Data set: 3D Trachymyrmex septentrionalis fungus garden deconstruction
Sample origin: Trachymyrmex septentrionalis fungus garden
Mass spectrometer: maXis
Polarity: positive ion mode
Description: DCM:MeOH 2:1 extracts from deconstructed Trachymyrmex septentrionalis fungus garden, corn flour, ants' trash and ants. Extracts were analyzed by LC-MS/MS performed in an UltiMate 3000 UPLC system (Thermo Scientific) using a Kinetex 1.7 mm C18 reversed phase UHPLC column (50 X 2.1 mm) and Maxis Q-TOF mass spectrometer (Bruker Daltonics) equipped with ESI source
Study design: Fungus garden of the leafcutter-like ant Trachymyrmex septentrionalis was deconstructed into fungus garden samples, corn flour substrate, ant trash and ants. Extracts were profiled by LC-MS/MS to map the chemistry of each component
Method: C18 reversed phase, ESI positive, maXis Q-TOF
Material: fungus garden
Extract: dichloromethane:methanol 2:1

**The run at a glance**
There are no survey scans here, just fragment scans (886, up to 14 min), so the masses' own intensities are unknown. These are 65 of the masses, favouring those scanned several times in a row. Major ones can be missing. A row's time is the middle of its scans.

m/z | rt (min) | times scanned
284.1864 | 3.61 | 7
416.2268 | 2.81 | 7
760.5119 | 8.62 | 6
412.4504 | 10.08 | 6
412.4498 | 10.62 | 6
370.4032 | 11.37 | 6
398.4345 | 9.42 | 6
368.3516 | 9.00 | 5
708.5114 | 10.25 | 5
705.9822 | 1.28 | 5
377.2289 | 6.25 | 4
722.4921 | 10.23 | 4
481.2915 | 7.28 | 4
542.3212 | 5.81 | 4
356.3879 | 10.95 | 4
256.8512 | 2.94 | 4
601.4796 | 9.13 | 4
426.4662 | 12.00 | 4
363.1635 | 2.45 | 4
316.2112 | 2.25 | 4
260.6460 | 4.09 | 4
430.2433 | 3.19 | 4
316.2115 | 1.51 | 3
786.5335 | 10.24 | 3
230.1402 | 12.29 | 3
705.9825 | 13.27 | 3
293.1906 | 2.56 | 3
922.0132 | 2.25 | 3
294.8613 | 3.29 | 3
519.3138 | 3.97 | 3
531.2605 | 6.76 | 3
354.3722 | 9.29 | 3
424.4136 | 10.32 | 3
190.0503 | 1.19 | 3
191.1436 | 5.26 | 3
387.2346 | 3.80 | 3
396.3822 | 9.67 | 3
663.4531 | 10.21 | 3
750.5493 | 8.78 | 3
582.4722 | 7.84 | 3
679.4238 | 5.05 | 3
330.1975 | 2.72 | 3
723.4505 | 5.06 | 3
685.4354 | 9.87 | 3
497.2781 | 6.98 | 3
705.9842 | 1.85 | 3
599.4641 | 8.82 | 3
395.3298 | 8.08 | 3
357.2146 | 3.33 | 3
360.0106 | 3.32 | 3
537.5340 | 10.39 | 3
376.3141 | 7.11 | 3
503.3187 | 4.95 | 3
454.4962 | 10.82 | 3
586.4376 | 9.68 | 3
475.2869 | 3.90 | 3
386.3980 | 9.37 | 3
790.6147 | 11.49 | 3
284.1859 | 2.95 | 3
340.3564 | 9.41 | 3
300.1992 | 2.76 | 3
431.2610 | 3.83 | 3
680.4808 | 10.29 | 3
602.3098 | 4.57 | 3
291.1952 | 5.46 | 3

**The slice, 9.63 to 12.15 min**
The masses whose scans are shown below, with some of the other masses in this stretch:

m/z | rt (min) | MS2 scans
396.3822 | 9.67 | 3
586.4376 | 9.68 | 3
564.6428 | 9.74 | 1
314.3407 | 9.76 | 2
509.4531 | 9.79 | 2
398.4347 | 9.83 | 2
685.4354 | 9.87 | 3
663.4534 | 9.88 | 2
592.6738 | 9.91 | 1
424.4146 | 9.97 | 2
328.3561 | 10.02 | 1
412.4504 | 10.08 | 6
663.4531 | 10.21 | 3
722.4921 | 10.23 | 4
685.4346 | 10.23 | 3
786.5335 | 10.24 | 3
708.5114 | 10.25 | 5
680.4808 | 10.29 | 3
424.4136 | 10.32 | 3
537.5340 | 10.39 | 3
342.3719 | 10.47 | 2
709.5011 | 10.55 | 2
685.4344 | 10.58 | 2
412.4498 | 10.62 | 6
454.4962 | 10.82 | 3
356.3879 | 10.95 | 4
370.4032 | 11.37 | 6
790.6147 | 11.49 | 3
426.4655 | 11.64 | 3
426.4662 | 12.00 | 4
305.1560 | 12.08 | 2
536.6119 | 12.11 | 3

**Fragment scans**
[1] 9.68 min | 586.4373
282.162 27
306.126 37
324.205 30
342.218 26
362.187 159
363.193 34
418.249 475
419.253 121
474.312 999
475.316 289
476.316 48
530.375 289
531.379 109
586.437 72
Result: Likely formula C36H60NO3P ([M+H]+, ion C36H61NO3P+). (p = 0.83). Class: Benzene and substituted derivatives.
Candidates for C36H60NO3P [M+H]+, with the chance of each:
- CCCCN(CCCC)P(=O)(Oc1ccc(C(C)(C)C)cc1C(C)(C)C)Oc1ccc(C(C)(C)C)cc1C(C)(C)C (in silico), p=0.11
- CC(C)(C)c1cc(C(C)(C)C)c(OP(N)(=O)Oc2c(C(C)(C)C)cc(C(C)(C)C)cc2C(C)(C)C)c(C(C)(C)C)c1 (in silico), p=0.03
- other, p=0.86
Peak assignments:
- 586.437: C36H61NO3P+ precursor
- 530.375: C32H53NO3P+ (C4H8 lost)
- 474.312: C28H45NO3P+
- 418.249: C24H37NO3P+
- 362.187: C20H29NO3P+

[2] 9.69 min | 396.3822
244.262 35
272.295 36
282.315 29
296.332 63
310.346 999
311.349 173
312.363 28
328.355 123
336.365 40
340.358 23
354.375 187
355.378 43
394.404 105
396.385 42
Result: Ion formula C25H50NO2+; adduct and structure open. A better scan would help confirm this.

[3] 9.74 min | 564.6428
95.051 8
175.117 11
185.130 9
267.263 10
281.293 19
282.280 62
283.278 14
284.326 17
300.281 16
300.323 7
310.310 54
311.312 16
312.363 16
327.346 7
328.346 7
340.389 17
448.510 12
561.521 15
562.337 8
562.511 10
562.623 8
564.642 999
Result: Tentative composition C39H82N+.

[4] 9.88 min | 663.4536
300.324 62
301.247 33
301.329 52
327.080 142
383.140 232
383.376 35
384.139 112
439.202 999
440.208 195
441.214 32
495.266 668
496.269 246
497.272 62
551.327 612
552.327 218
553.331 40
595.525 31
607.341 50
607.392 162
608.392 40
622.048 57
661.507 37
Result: Likely Tris(2,4-di-tert-butylphenyl)phosphate, CC(C)(C)c1ccc(OP(=O)(Oc2ccc(C(C)(C)C)cc2C(C)(C)C)Oc2ccc(C(C)(C)C)cc2C(C)(C)C)c(C(C)(C)C)c1 (C42H63O4P, [M+H]+). (p = 0.82). Class: Organic phosphoric acids and derivatives.
Candidates for C42H63O4P [M+H]+, with the chance of each:
- Tris(2,4-di-tert-butylphenyl)phosphate, CC(C)(C)c1ccc(OP(=O)(Oc2ccc(C(C)(C)C)cc2C(C)(C)C)Oc2ccc(C(C)(C)C)cc2C(C)(C)C)c(C(C)(C)C)c1, p=0.82
- other, p=0.18
Peak assignments:
- 607.392: C38H56O4P+ (C4H8 lost)
- 551.327: C34H48O4P+
- 495.266: C30H40O4P+
- 439.202: C26H32O4P+
- 383.140: C22H24O4P+

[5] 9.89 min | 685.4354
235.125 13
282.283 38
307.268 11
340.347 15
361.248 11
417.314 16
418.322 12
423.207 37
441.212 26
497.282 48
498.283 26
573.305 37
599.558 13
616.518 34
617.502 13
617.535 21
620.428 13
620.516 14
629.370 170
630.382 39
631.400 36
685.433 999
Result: Appears at about the same time as scan 4, and the two masses fit one molecule, C42H63O4P, as [M+H]+ there and [M+Na]+ here. The ion is then C42H63NaO4P+.

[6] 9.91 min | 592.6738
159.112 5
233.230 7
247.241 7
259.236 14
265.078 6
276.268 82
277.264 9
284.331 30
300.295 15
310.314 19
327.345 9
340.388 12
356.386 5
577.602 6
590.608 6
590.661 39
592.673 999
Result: Tentative composition C41H86N+.

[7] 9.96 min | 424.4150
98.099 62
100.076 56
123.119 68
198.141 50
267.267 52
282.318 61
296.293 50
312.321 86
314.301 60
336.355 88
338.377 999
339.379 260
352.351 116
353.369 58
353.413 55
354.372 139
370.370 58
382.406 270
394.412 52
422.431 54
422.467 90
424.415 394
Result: Tentative composition C27H54NO2+.

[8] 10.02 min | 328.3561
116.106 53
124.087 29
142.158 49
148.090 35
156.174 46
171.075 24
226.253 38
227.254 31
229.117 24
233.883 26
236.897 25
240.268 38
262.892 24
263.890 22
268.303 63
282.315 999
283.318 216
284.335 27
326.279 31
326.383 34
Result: Likely formula C21H45NO ([M+H]+, ion C21H46NO+). A better scan would help confirm this. (p = 0.84).
Peak assignments:
- 282.315: C19H40N+ (C2H6O lost)
- 116.106: C6H14NO+

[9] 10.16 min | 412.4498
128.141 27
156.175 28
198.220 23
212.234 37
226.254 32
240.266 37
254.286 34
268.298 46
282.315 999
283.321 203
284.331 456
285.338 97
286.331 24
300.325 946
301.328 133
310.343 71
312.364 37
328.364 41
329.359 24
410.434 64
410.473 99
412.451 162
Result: Likely formula C27H58NO ([M]+, ion C27H58NO+). (p = 0.78). Class: Organonitrogen compounds. A better scan would help confirm this.
Peak assignments:
- 412.451: C27H58NO+ precursor
- 284.331: C19H42N+
- 282.315: C19H40N+

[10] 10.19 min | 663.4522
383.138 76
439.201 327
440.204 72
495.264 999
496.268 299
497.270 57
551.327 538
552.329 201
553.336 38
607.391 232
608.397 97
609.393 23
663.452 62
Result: Tentative composition C42H64O4P+. Another ion of the same compound would help confirm this.

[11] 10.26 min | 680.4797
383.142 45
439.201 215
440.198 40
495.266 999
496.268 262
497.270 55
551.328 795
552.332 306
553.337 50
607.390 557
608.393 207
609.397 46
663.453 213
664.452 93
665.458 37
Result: Likely Tris(2,4-di-tert-butylphenyl)phosphate, CC(C)(C)c1ccc(OP(=O)(Oc2ccc(C(C)(C)C)cc2C(C)(C)C)Oc2ccc(C(C)(C)C)cc2C(C)(C)C)c(C(C)(C)C)c1 (C42H63O4P, [M+NH4]+). (p = 0.80). Class: Organic phosphoric acids and derivatives.
Candidates for C42H63O4P [M+NH4]+, with the chance of each:
- Tris(2,4-di-tert-butylphenyl)phosphate, CC(C)(C)c1ccc(OP(=O)(Oc2ccc(C(C)(C)C)cc2C(C)(C)C)Oc2ccc(C(C)(C)C)cc2C(C)(C)C)c(C(C)(C)C)c1, p=0.80
- other, p=0.20
Peak assignments:
- 664.452: C41H63NO4P+ (CH4 lost)
- 663.453: C42H64O4P+ (NH3 lost)
- 607.390: C38H56O4P+ (C4H11N lost)
- 551.328: C34H48O4P+
- 495.266: C30H40O4P+
- 383.142: C22H24O4P+

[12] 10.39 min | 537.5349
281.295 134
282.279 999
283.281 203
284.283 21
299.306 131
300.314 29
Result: Tentatively N-[2-(hexadecanoylamino)ethyl]hexadecanamide, CCCCCCCCCCCCCCCC(=O)NCCNC(=O)CCCCCCCCCCCCCCC or a related isomer (C34H68N2O2, [M+H]+). (p = 0.68). Class: Fatty Acyls.
Peak assignments:
- 299.306: C18H39N2O+
- 282.279: C18H36NO+
- 281.295: C18H37N2+

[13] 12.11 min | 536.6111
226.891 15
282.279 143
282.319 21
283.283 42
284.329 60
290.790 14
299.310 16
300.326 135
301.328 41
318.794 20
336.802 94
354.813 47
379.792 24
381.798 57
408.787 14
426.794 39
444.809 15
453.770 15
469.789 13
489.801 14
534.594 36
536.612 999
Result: Tentative composition C37H78N+.

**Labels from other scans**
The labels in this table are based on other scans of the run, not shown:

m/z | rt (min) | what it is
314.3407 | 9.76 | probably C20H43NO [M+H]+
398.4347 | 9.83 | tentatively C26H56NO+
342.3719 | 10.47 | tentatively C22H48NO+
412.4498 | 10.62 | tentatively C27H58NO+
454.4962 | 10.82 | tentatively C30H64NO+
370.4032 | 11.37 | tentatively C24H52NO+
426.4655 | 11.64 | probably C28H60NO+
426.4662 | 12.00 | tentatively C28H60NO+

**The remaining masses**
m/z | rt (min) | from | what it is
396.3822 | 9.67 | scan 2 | probably C25H50NO2+
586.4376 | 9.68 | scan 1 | probably C36H60NO3P [M+H]+
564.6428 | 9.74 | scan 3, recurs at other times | tentatively C39H82N+ (perhaps background, or a peak's tail)
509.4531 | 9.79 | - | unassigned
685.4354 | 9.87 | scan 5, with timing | probably [M+Na]+ of the molecule that gives 663.4534 (likely Tris(2,4-di-tert-butylphenyl)phosphate), usually a lab contaminant
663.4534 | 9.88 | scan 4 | likely Tris(2,4-di-tert-butylphenyl)phosphate, C42H63O4P [M+H]+, usually a lab contaminant
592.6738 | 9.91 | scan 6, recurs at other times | tentatively C41H86N+ (perhaps background, or a peak's tail)
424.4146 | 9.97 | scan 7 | tentatively C27H54NO2+
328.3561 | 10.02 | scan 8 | probably C21H45NO [M+H]+
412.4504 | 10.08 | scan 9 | probably C27H58NO [M]+
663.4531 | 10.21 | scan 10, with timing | probably [M+H]+ of the molecule that gives 680.4808 (likely Tris(2,4-di-tert-butylphenyl)phosphate), usually a lab contaminant
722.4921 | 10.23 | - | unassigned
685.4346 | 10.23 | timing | probably [M+Na]+ of the molecule that gives 680.4808 (likely Tris(2,4-di-tert-butylphenyl)phosphate), usually a lab contaminant
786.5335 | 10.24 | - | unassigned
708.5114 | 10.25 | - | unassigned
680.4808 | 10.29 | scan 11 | likely Tris(2,4-di-tert-butylphenyl)phosphate, C42H63O4P [M+NH4]+, usually a lab contaminant
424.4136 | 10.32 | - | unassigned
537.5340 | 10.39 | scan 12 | tentatively N-[2-(hexadecanoylamino)ethyl]hexadecanamide or an isomer, C34H68N2O2 [M+H]+, usually a lab contaminant
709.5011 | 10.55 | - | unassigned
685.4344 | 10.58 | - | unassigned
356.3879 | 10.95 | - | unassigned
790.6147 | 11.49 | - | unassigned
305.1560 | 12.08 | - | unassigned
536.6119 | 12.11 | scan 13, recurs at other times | tentatively C37H78N+ (perhaps background, or a peak's tail)

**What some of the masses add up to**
- At 9.88 min, 2 masses probably come from one molecule, likely Tris(2,4-di-tert-butylphenyl)phosphate (C42H63O4P), usually a lab contaminant: 663.4534 [M+H]+ and 685.4354 [M+Na]+.
- At 10.29 min, 3 masses probably come from one molecule, likely Tris(2,4-di-tert-butylphenyl)phosphate (C42H63O4P), usually a lab contaminant: 680.4808 [M+NH4]+, 663.4531 [M+H]+ and 685.4346 [M+Na]+.